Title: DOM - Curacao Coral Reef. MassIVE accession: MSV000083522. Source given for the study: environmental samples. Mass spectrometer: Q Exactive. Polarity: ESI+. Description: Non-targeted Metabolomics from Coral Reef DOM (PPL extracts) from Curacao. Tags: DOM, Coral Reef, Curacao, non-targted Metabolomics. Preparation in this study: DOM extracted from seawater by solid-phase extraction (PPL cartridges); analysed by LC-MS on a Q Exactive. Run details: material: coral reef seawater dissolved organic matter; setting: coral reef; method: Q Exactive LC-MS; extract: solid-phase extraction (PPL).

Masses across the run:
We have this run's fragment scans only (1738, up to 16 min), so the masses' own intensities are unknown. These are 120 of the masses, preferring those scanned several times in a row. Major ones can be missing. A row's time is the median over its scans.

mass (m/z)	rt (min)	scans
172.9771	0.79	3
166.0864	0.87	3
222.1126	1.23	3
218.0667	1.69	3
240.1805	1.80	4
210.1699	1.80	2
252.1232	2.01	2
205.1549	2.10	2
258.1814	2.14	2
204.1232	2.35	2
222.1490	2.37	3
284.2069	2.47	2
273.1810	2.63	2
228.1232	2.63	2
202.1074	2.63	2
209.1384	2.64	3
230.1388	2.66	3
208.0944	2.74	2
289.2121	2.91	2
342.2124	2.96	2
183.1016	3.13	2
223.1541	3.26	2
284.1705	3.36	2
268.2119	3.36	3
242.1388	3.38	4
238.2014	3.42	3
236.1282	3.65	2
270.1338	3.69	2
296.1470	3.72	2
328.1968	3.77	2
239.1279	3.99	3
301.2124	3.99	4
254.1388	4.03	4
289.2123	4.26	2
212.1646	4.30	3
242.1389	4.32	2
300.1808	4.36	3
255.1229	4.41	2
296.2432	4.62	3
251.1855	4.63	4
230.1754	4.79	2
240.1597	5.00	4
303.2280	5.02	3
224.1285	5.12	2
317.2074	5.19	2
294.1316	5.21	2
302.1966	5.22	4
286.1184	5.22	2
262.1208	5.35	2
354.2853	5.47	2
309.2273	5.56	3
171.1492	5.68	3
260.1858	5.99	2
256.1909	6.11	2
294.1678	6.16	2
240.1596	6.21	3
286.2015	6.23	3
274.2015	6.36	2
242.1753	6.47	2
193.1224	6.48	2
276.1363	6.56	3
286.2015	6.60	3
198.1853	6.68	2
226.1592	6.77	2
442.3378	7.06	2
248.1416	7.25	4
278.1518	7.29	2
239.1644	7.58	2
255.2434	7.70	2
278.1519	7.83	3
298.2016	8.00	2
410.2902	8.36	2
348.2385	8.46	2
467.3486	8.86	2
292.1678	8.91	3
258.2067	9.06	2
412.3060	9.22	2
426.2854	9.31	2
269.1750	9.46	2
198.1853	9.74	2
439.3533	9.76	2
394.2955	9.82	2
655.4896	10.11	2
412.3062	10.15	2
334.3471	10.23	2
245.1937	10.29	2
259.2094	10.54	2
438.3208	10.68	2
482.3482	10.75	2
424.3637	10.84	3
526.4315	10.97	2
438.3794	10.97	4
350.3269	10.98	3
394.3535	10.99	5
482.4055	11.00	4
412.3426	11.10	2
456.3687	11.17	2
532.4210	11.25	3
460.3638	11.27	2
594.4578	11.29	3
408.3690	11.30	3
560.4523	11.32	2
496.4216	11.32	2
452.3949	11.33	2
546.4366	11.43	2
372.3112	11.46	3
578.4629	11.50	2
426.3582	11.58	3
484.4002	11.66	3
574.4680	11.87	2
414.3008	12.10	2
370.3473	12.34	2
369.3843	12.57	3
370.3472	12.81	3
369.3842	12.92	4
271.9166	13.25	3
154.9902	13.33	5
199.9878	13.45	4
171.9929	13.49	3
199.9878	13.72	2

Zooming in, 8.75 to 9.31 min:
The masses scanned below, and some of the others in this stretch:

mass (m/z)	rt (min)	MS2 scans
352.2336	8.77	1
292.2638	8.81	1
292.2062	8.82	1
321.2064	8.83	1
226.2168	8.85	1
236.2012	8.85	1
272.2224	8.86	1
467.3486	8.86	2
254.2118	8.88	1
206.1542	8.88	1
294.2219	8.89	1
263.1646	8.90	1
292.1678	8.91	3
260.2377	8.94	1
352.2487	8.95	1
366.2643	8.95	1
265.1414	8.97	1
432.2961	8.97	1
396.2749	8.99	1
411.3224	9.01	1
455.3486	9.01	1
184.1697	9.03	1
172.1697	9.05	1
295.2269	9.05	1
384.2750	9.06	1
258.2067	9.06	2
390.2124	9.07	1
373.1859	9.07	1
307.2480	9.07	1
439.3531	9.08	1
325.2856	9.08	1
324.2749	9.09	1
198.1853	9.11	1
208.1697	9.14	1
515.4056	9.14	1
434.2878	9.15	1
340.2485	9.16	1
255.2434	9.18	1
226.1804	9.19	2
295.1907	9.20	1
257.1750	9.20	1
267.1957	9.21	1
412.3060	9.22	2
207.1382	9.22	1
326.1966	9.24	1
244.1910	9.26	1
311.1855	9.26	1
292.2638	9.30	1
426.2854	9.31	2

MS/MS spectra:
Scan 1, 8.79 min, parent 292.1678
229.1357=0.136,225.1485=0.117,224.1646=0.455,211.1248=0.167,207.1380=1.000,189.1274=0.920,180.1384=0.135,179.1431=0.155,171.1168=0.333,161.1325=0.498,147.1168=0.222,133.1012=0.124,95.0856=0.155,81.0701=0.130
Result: Fragments with one fitting formula: 171.1168 C13H15+, 161.1325 C12H17+, 147.1168 C11H15+, 133.1012 C10H13+, 95.0856 C7H11+, 81.0701 C6H9+.

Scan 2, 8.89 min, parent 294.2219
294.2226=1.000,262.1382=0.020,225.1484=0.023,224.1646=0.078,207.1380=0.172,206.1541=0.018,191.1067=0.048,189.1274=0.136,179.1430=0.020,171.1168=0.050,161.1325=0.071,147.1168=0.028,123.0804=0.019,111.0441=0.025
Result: Fragments with one fitting formula: 171.1168 C13H15+, 161.1325 C12H17+, 147.1168 C11H15+.

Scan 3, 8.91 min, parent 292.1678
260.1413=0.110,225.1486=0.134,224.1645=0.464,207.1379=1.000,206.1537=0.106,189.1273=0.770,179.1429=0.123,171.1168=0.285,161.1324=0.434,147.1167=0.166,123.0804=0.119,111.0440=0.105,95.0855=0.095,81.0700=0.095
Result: Mass differences fit CH4O to 260.1413. Fragments with one fitting formula: 171.1168 C13H15+, 161.1324 C12H17+, 147.1167 C11H15+, 123.0804 C8H11O+, 95.0855 C7H11+, 81.0700 C6H9+.

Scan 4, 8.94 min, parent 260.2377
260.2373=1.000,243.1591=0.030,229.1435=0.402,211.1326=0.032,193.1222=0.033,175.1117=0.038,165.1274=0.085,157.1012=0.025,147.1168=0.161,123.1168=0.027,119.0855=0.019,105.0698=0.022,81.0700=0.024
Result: Fragments with one fitting formula: 147.1168 C11H15+, 123.1168 C9H15+, 105.0698 C8H9+, 81.0700 C6H9+.

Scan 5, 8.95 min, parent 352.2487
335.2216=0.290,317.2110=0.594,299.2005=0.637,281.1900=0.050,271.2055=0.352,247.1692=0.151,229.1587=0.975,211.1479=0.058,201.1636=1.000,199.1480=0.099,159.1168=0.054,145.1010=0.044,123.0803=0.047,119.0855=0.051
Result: C20H34NO4+; most likely C20H30O4 as [M+NH4]+. No structure assigned. Confidence 0.98.
Fragment ions:
119.0855 C9H11+
123.0803 C8H11O+
145.1010 C11H13+
159.1168 C12H15+
201.1636 C15H21+
247.1692 C16H23O2+
271.2055 C19H27O+
281.1900 C20H25O+
299.2005 C20H27O2+ (loss of 2 H2O + NH3)
317.2110 C20H29O3+ (loss of H2O + NH3)
335.2216 C20H31O4+ (loss of NH3)

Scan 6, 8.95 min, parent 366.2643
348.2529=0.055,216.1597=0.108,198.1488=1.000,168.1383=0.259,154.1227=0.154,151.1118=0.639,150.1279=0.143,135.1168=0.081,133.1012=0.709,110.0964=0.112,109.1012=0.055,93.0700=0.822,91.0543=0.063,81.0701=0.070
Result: Ion formula probably C21H36NO4+. Confidence 0.79.
Fragment ions:
81.0701 C6H9+
91.0543 C7H7+
93.0700 C7H9+
109.1012 C8H13+
110.0964 C7H12N+
133.1012 C10H13+
135.1168 C10H15+
150.1279 C10H16N+
151.1118 C10H15O+
154.1227 C9H16NO+
168.1383 C10H18NO+
198.1488 C11H20NO2+
216.1597 C11H22NO3+
348.2529 C21H34NO3+ (loss of H2O)

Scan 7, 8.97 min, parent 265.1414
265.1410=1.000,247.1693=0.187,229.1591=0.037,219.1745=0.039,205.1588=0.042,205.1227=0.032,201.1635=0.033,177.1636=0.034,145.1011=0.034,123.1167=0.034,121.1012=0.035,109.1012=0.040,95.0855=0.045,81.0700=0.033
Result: Ion formula probably C13H22NaO4+. Confidence 0.68.
Fragment ions:
81.0700 C6H9+
95.0855 C7H11+
109.1012 C8H13+
123.1167 C9H15+
145.1011 C11H13+
205.1227 C13H17O2+
265.1410 precursor

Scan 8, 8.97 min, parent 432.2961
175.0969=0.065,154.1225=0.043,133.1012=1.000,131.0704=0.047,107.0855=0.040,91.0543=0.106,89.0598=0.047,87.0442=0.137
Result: Ion formula probably C22H42NO7+. Confidence 0.74.
Fragment ions:
87.0442 C4H7O2+
89.0598 C4H9O2+
91.0543 C7H7+
107.0855 C8H11+
131.0704 C6H11O3+
133.1012 C10H13+
154.1225 C9H16NO+
175.0969 C8H15O4+

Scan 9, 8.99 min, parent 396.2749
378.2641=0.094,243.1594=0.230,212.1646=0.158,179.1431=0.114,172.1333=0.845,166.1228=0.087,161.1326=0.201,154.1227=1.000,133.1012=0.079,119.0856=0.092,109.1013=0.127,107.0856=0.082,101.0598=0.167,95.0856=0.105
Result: Ion formula probably C22H38NO5+. Confidence 0.89.
Fragment ions:
95.0856 C7H11+
101.0598 C5H9O2+
107.0856 C8H11+
109.1013 C8H13+
119.0856 C9H11+
133.1012 C10H13+
154.1227 C9H16NO+
161.1326 C12H17+
166.1228 C10H16NO+
172.1333 C9H18NO2+
179.1431 C12H19O+
212.1646 C12H22NO2+
243.1594 C13H23O4+
378.2641 C22H36NO4+ (loss of H2O)

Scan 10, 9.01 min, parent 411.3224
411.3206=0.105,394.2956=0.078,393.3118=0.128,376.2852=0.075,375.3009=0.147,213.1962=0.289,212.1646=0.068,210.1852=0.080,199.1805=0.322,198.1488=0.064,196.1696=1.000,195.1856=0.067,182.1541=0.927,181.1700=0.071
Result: Composition C23H43N2O4+; not identified further. Confidence 0.95.
Fragment ions:
181.1700 C11H21N2+
182.1541 C11H20NO+
195.1856 C12H23N2+
196.1696 C12H22NO+
198.1488 C11H20NO2+
199.1805 C11H23N2O+
210.1852 C13H24NO+
212.1646 C12H22NO2+
213.1962 C12H25N2O+
375.3009 C23H39N2O2+ (loss of 2 H2O)
376.2852 C23H38NO3+ (loss of H2O + NH3)
393.3118 C23H41N2O3+ (loss of H2O)
394.2956 C23H40NO4+ (loss of NH3)
411.3206 precursor

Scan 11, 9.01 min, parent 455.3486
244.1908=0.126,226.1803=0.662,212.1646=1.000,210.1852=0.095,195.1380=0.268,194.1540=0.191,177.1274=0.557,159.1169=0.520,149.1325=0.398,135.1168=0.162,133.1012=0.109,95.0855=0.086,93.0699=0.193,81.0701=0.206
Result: Tentative formulas, best first: C25H47N2O5+, score 0.86. If C25H47N2O5+: fragments: 244.1908 C13H26NO3+, 226.1803 C13H24NO2+, 212.1646 C12H22NO2+, 210.1852 C13H24NO+, 195.1380 C12H19O2+, 194.1540 C12H20NO+, 177.1274 C12H17O+, 159.1169 C12H15+, 149.1325 C11H17+, 135.1168 C10H15+, 133.1012 C10H13+, 95.0855 C7H11+, 93.0699 C7H9+, 81.0701 C6H9+.

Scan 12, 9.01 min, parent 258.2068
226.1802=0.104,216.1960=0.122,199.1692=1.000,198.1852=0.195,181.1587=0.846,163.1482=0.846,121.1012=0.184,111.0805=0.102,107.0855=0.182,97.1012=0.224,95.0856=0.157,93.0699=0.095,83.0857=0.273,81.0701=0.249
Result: Composition C14H28NO3+; not identified further. Confidence 1.00.
Fragment ions:
81.0701 C6H9+
83.0857 C6H11+
93.0699 C7H9+
95.0856 C7H11+
97.1012 C7H13+
107.0855 C8H11+
111.0805 C7H11O+
163.1482 C12H19+
181.1587 C12H21O+ (loss of C2H7NO2)
198.1852 C12H24NO+ (loss of C2H4O2)
199.1692 C12H23O2+ (loss of C2H5NO)
216.1960 C12H26NO2+ (loss of C2H2O)
226.1802 C13H24NO2+ (loss of CH4O)

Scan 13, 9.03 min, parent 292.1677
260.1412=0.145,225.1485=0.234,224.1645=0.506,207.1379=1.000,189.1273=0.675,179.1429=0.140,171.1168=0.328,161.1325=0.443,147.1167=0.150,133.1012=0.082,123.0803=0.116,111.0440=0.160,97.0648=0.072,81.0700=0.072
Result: Mass differences fit CH4O to 260.1412. Fragments with one fitting formula: 171.1168 C13H15+, 161.1325 C12H17+, 147.1167 C11H15+, 133.1012 C10H13+, 123.0803 C8H11O+, 97.0648 C6H9O+, 81.0700 C6H9+.

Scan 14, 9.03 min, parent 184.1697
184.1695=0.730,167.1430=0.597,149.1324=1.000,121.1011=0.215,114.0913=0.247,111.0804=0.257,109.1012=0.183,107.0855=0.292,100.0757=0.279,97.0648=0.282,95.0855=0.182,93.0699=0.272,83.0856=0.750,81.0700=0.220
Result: Composition C11H22NO+; not identified further. Confidence 1.00.
Fragment ions:
81.0700 C6H9+
83.0856 C6H11+
93.0699 C7H9+
95.0855 C7H11+ (loss of C4H11NO)
97.0648 C6H9O+ (loss of C5H13N)
100.0757 C5H10NO+ (loss of C6H12)
107.0855 C8H11+
109.1012 C8H13+ (loss of C3H9NO)
111.0804 C7H11O+ (loss of C4H11N)
114.0913 C6H12NO+ (loss of C5H10)
149.1324 C11H17+ (loss of H2O + NH3)
167.1430 C11H19O+ (loss of NH3)
184.1695 precursor
Structure candidates for C11H23NO2 [M+H-H2O]+, most likely first:
3-hydroxyundecanamide, CCCCCCCCC(O)CC(N)=O (0.05)
other (0.95)

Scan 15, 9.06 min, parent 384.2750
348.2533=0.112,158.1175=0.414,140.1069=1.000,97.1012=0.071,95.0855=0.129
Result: C21H38NO5+; most likely C21H37NO5 as [M+H]+. No structure assigned. Confidence 0.98.
Fragment ions:
95.0855 C7H11+
97.1012 C7H13+
140.1069 C8H14NO+
158.1175 C8H16NO2+
348.2533 C21H34NO3+ (loss of 2 H2O)
Structure candidates for C21H37NO5 [M+H]+, most likely first:
O=C(O)CCCCCCCCCCCC(=O)NCC1CCC(C(=O)O)CC1 (in silico) (0.12)
other (0.88)

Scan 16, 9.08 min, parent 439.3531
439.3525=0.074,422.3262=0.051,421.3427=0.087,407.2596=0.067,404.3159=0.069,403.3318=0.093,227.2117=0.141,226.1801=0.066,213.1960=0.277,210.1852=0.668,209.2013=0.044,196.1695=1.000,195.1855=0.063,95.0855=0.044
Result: Composition C25H47N2O4+; not identified further. Confidence 0.94.
Fragment ions:
95.0855 C7H11+
195.1855 C12H23N2+
196.1695 C12H22NO+
209.2013 C13H25N2+
210.1852 C13H24NO+
213.1960 C12H25N2O+
226.1801 C13H24NO2+
227.2117 C13H27N2O+
403.3318 C25H43N2O2+ (loss of 2 H2O)
404.3159 C25H42NO3+ (loss of H2O + NH3)
421.3427 C25H45N2O3+ (loss of H2O)
422.3262 C25H44NO4+ (loss of NH3)
439.3525 precursor

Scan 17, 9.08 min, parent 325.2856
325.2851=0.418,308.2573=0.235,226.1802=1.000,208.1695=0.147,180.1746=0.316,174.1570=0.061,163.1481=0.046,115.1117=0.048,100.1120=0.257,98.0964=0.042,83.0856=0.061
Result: Composition C19H37N2O2+; not identified further. Confidence 0.98.
Fragment ions:
83.0856 C6H11+
98.0964 C6H12N+
100.1120 C6H14N+
115.1117 C7H15O+
163.1481 C12H19+
180.1746 C12H22N+
208.1695 C13H22NO+
226.1802 C13H24NO2+ (loss of C6H13N)
308.2573 C19H34NO2+ (loss of NH3)
325.2851 precursor

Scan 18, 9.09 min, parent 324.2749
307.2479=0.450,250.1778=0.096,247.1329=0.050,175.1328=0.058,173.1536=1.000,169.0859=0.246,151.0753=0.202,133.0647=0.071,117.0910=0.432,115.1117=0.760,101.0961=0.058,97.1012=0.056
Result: C16H38NO5+; most likely C16H34O5 as [M+NH4]+. No structure assigned. Confidence 0.97. Likely class: Organooxygen compounds.
Fragment ions:
97.1012 C7H13+
101.0961 C6H13O+
115.1117 C7H15O+
117.0910 C6H13O2+
173.1536 C10H21O2+
175.1328 C9H19O3+
307.2479 C16H35O5+ (loss of NH3)
Structure candidates for C16H34O5 [M+NH4]+, most likely first:
CCCCOCC(C)OCC(C)OCC(C)OCC(C)O (0.45)
3-[3-[3-(3-butoxypropoxy)propoxy]propoxy]propan-1-ol, CCCCOCCCOCCCOCCCOCCCO (0.16)
2-[2-[2-(2-butoxypropoxy)propoxy]propoxy]propan-1-ol, CCCCOC(C)COC(C)COC(C)COC(C)CO (0.04)
other (0.35)

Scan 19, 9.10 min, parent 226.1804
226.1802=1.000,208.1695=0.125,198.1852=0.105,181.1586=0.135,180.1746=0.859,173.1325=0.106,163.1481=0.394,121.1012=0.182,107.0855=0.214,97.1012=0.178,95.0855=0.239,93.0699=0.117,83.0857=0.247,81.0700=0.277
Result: Level 3: related to the [M+H-H2O]+ ion of Brassylic acid, O=C(O)CCCCCCCCCCCC(=O)O, with +HN -O (-0.9840 Da). That gives C13H24NO2+. Most simply O replaced by NH (such as acid to amide), position undetermined. The link is tentative.
Fragment ions:
81.0700 C6H9+
83.0857 C6H11+
93.0699 C7H9+
95.0855 C7H11+
97.1012 C7H13+
107.0855 C8H11+
163.1481 C12H19+ (loss of CH5NO2)
173.1325 C13H17+ (loss of 2 H2O + NH3)
180.1746 C12H22N+ (loss of CH2O2)
181.1586 C12H21O+ (loss of CH3NO)
208.1695 C13H22NO+ (loss of H2O)
226.1802 precursor

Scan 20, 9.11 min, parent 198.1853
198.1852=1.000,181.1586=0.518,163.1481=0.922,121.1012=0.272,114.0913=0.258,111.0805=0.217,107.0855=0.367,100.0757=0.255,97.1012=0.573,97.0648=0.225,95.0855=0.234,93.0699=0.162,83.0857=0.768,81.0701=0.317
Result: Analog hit: 3-hydroxylauric acid | CCCCCCCCCC(O)CC(=O)O | [M+H-H2O]+ | delta -0.9840 | +HN -O. Ion formula C12H24NO+. Reads as O replaced by NH (such as acid to amide).
Fragment ions:
81.0701 C6H9+
83.0857 C6H11+
93.0699 C7H9+
95.0855 C7H11+
97.0648 C6H9O+
97.1012 C7H13+
100.0757 C5H10NO+ (loss of C7H14)
107.0855 C8H11+
111.0805 C7H11O+ (loss of C5H13N)
114.0913 C6H12NO+ (loss of C6H12)
163.1481 C12H19+ (loss of H2O + NH3)
181.1586 C12H21O+ (loss of NH3)
198.1852 precursor

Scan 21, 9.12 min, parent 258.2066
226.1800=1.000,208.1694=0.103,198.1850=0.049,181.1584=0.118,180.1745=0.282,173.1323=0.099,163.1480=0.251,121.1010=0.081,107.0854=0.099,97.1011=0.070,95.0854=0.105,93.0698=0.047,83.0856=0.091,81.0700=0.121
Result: Composition C14H28NO3+; not identified further. Confidence 1.00. Likely class: Fatty Acyls.
Fragment ions:
81.0700 C6H9+
83.0856 C6H11+
93.0698 C7H9+
95.0854 C7H11+
97.1011 C7H13+
107.0854 C8H11+
163.1480 C12H19+
173.1323 C13H17+
180.1745 C12H22N+ (loss of C2H6O3)
181.1584 C12H21O+ (loss of C2H7NO2)
198.1850 C12H24NO+ (loss of C2H4O2)
208.1694 C13H22NO+
226.1800 C13H24NO2+ (loss of CH4O)

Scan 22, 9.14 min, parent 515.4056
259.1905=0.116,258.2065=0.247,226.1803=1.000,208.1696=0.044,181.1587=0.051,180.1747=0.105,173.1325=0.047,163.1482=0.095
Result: Ion formula probably C28H55N2O6+. Confidence 0.87.
Fragment ions:
163.1482 C12H19+
173.1325 C13H17+
180.1747 C12H22N+
181.1587 C12H21O+
208.1696 C13H22NO+
226.1803 C13H24NO2+
258.2065 C14H28NO3+
259.1905 C14H27O4+
Structure candidates for C14H27NO3 [2M+H]+, most likely first:
COC(=O)CCCCCCCCCCCC(N)=O (in silico) (0.12)
14-amino-14-oxotetradecanoic acid, NC(=O)CCCCCCCCCCCCC(=O)O (in silico) (0.05)
other (0.83)

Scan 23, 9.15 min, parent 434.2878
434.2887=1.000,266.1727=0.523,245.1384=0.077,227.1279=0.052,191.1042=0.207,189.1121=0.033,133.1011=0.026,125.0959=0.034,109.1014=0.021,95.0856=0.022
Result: C23H41NNaO5+; most likely C23H41NO5 as [M+Na]+. No structure assigned. This ion alone may not settle the call. Confidence 0.79.
Fragment ions:
95.0856 C7H11+
109.1014 C8H13+
125.0959 C8H13O+
133.1011 C10H13+
189.1121 C9H17O4+
191.1042 C10H16NaO2+
227.1279 C12H19O4+
245.1384 C12H21O5+
266.1727 C13H25NNaO3+
434.2887 precursor

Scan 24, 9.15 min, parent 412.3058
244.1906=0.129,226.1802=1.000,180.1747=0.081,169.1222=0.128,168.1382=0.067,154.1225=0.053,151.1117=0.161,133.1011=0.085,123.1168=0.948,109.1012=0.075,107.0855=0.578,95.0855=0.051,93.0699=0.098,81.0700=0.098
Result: Appears at about the same time as scan 23, and together they fit one molecule, C23H41NO5, as [M+Na]+ there and [M+H]+ here. So this ion is probably C23H42NO5+.
Fragment ions:
81.0700 C6H9+
93.0699 C7H9+
95.0855 C7H11+
107.0855 C8H11+
109.1012 C8H13+
123.1168 C9H15+
133.1011 C10H13+
151.1117 C10H15O+
154.1225 C9H16NO+
168.1382 C10H18NO+
169.1222 C10H17O2+
180.1747 C12H22N+
226.1802 C13H24NO2+
244.1906 C13H26NO3+

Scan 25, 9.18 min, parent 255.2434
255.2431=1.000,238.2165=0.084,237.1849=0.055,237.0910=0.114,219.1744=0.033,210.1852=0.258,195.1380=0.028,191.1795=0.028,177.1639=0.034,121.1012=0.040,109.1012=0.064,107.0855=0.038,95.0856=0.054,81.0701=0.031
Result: Ion formula probably C15H31N2O+. This spectrum alone may not be enough to confirm it. Confidence 0.70.
Fragment ions:
81.0701 C6H9+
95.0856 C7H11+
107.0855 C8H11+
109.1012 C8H13+
177.1639 C13H21+
191.1795 C14H23+
210.1852 C13H24NO+ (loss of C2H7N)
238.2165 C15H28NO+ (loss of NH3)
255.2431 precursor

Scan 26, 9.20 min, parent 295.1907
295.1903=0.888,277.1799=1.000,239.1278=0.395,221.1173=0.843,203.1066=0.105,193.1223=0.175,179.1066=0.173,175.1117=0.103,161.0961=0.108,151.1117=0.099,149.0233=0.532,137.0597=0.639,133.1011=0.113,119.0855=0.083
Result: C17H27O4+; most likely C17H26O4 as [M+H]+. No structure assigned. Confidence 0.98.
Fragment ions:
119.0855 C9H11+
133.1011 C10H13+
137.0597 C8H9O2+
149.0233 C8H5O3+
151.1117 C10H15O+
161.0961 C11H13O+
175.1117 C12H15O+
179.1066 C11H15O2+
193.1223 C12H17O2+
221.1173 C13H17O3+ (loss of C4H10O)
239.1278 C13H19O4+ (loss of C4H8)
277.1799 C17H25O3+ (loss of H2O)
295.1903 precursor
Structure candidates for C17H26O4 [M+H]+, most likely first:
CC(C)(C)C1=CC(O)(CCC(=O)O)C=C(C(C)(C)C)C1=O (0.15)
other (0.85)

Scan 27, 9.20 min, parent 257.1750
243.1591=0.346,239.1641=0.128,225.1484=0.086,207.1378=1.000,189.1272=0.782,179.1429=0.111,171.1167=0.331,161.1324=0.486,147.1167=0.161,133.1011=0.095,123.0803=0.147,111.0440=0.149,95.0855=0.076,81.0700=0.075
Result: Composition C14H25O4+; not identified further. Confidence 1.00.
Fragment ions:
81.0700 C6H9+
95.0855 C7H11+
111.0440 C6H7O2+
123.0803 C8H11O+
133.1011 C10H13+
147.1167 C11H15+
161.1324 C12H17+
171.1167 C13H15+
179.1429 C12H19O+ (loss of C2H6O3)
189.1272 C13H17O+
207.1378 C13H19O2+
225.1484 C13H21O3+ (loss of CH4O)
239.1641 C14H23O3+ (loss of H2O)
243.1591 C13H23O4+ (loss of CH2)

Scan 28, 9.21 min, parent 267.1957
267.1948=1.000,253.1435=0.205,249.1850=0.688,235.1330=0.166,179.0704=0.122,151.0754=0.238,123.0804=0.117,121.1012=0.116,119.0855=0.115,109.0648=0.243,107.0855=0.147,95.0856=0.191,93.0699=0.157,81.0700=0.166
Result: Composition C16H27O3+; not identified further. Confidence 1.00.
Fragment ions:
81.0700 C6H9+
93.0699 C7H9+
95.0856 C7H11+
107.0855 C8H11+
109.0648 C7H9O+
119.0855 C9H11+
123.0804 C8H11O+
151.0754 C9H11O2+
249.1850 C16H25O2+ (loss of H2O)
267.1948 precursor

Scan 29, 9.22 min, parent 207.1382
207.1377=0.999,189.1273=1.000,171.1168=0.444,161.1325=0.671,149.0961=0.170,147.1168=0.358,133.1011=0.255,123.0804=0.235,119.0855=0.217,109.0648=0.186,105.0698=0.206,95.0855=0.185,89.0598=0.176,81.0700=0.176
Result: Composition C13H19O2+; not identified further. Confidence 1.00.
Fragment ions:
81.0700 C6H9+
95.0855 C7H11+
105.0698 C8H9+
109.0648 C7H9O+ (loss of C6H10O)
119.0855 C9H11+ (loss of C4H8O2)
123.0804 C8H11O+ (loss of C5H8O)
133.1011 C10H13+ (loss of C3H6O2)
147.1168 C11H15+ (loss of C2H4O2)
149.0961 C10H13O+ (loss of C3H6O)
161.1325 C12H17+ (loss of CH2O2)
171.1168 C13H15+ (loss of 2 H2O)
189.1273 C13H17O+ (loss of H2O)
207.1377 precursor

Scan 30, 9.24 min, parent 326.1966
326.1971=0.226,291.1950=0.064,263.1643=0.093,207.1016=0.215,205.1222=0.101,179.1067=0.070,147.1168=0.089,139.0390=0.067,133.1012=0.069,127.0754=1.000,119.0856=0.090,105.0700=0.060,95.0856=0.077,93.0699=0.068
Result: Composition C17H28NO5+; not identified further. Confidence 0.99.
Fragment ions:
93.0699 C7H9+
95.0856 C7H11+
105.0700 C8H9+
119.0856 C9H11+
127.0754 C7H11O2+
133.1012 C10H13+
139.0390 C7H7O3+
147.1168 C11H15+
179.1067 C11H15O2+
205.1222 C13H17O2+
207.1016 C12H15O3+
263.1643 C16H23O3+ (loss of CH5NO2)
326.1971 precursor

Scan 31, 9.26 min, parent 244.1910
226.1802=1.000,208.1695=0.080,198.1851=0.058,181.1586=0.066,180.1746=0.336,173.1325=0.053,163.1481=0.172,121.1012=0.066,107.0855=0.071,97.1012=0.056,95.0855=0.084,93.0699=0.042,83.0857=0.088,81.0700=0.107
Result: C13H26NO3+; most likely C13H25NO3 as [M+H]+. No structure assigned. Confidence 0.99. Likely class: Fatty Acyls.
Fragment ions:
81.0700 C6H9+
83.0857 C6H11+
93.0699 C7H9+
95.0855 C7H11+
97.1012 C7H13+
107.0855 C8H11+
163.1481 C12H19+
173.1325 C13H17+
180.1746 C12H22N+ (loss of CH2O2 + H2O)
181.1586 C12H21O+ (loss of CH5NO2)
198.1851 C12H24NO+ (loss of CH2O2)
208.1695 C13H22NO+ (loss of 2 H2O)
226.1802 C13H24NO2+ (loss of H2O)
Structure candidates for C13H25NO3 [M+H]+, most likely first:
13-amino-13-oxotridecanoic acid, NC(=O)CCCCCCCCCCCC(=O)O (in silico) (0.21)
other (0.79)

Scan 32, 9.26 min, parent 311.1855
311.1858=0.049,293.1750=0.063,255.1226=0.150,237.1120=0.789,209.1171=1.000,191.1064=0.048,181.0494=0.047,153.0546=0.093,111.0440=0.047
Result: C17H27O5+; most likely C17H26O5 as [M+H]+. No structure assigned. Confidence 0.83.
Fragment ions:
111.0440 C6H7O2+
153.0546 C8H9O3+
181.0494 C9H9O4+
191.1064 C12H15O2+
209.1171 C12H17O3+
237.1120 C13H17O4+ (loss of C4H10O)
255.1226 C13H19O5+ (loss of C4H8)
293.1750 C17H25O4+ (loss of H2O)
311.1858 precursor

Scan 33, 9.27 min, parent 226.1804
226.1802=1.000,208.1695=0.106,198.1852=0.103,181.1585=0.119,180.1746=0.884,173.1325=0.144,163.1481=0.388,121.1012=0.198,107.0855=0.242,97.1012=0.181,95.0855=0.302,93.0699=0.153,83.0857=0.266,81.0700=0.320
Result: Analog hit: Brassylic acid | O=C(O)CCCCCCCCCCCC(=O)O | [M+H-H2O]+ | delta -0.9840 | +HN -O. That gives C13H24NO2+. Most simply O replaced by NH (such as acid to amide), position undetermined. The formula is firmer than the structure.
Fragment ions:
81.0700 C6H9+
83.0857 C6H11+
93.0699 C7H9+
95.0855 C7H11+
97.1012 C7H13+
107.0855 C8H11+
163.1481 C12H19+ (loss of CH5NO2)
173.1325 C13H17+ (loss of 2 H2O + NH3)
180.1746 C12H22N+ (loss of CH2O2)
181.1585 C12H21O+ (loss of CH3NO)
208.1695 C13H22NO+ (loss of H2O)
226.1802 precursor

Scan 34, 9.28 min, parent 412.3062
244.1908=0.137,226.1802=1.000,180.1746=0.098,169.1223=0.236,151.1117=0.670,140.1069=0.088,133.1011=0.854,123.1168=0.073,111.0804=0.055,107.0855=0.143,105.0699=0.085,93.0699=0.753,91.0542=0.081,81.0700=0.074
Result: Comes out with scan 23, and together they fit one molecule, C23H41NO5, as [M+Na]+ there and [M+H]+ here. That would make the ion C23H42NO5+.
Fragment ions:
81.0700 C6H9+
91.0542 C7H7+
93.0699 C7H9+
105.0699 C8H9+
107.0855 C8H11+
111.0804 C7H11O+
123.1168 C9H15+
133.1011 C10H13+
140.1069 C8H14NO+
151.1117 C10H15O+
169.1223 C10H17O2+
180.1746 C12H22N+
226.1802 C13H24NO2+
244.1908 C13H26NO3+

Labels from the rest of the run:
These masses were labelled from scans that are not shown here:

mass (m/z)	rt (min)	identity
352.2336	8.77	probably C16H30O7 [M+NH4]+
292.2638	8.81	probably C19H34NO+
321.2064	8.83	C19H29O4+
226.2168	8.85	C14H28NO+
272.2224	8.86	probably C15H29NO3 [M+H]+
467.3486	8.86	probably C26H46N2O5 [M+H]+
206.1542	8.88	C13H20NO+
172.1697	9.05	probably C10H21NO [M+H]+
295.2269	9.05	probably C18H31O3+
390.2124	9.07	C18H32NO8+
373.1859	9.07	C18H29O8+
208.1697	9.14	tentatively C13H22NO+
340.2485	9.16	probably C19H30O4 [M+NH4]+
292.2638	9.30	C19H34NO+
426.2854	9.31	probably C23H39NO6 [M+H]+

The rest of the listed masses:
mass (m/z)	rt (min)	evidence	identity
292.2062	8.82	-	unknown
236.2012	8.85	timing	probably [M+H-2H2O]+ of the molecule that gives 272.2224 (C15H29NO3)
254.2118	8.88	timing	probably [M+H-H2O]+ of the molecule that gives 272.2224 (C15H29NO3)
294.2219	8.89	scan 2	unknown
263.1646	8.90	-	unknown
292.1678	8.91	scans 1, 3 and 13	unknown
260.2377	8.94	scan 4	unknown
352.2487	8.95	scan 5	probably C20H30O4 [M+NH4]+
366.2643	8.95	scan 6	tentatively C21H36NO4+
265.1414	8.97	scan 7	tentatively C13H22NaO4+
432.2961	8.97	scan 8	tentatively C22H42NO7+
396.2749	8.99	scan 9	tentatively C22H38NO5+
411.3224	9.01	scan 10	C23H43N2O4+
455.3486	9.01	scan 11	unknown
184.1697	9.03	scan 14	C11H22NO+
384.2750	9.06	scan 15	probably C21H37NO5 [M+H]+
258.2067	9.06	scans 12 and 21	C14H28NO3+
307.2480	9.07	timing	probably [M+H]+ of the molecule that gives 324.2749 (C16H34O5)
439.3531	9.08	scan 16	C25H47N2O4+
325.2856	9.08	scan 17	C19H37N2O2+
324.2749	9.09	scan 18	probably C16H34O5 [M+NH4]+
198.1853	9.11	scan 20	C12H24NO+
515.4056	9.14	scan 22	tentatively C28H55N2O6+
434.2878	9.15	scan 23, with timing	probably [M+Na]+ of the molecule that gives 412.3060 (C23H41NO5)
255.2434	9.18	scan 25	tentatively C15H31N2O+
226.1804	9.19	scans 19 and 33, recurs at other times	C13H24NO2+ (perhaps background, or a peak's tail)
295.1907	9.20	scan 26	probably C17H26O4 [M+H]+
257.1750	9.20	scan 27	C14H25O4+
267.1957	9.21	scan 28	C16H27O3+
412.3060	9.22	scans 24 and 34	probably C23H41NO5 [M+H]+
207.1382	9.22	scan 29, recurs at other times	C13H19O2+ (perhaps background, or a peak's tail)
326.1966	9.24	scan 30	C17H28NO5+
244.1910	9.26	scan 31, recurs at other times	probably C13H25NO3 [M+H]+ (perhaps background, or a peak's tail)
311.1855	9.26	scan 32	probably C17H26O5 [M+H]+

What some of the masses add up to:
- At 8.86 min, 3 masses probably come from one molecule, C15H29NO3: 272.2224 [M+H]+, 254.2118 [M+H-H2O]+ and 236.2012 [M+H-2H2O]+.
- At 9.09 min, 2 masses probably come from one molecule, C16H34O5: 324.2749 [M+NH4]+ and 307.2480 [M+H]+.
- At 9.22 min, 2 masses probably come from one molecule, C23H41NO5: 412.3060 [M+H]+ and 434.2878 [M+Na]+.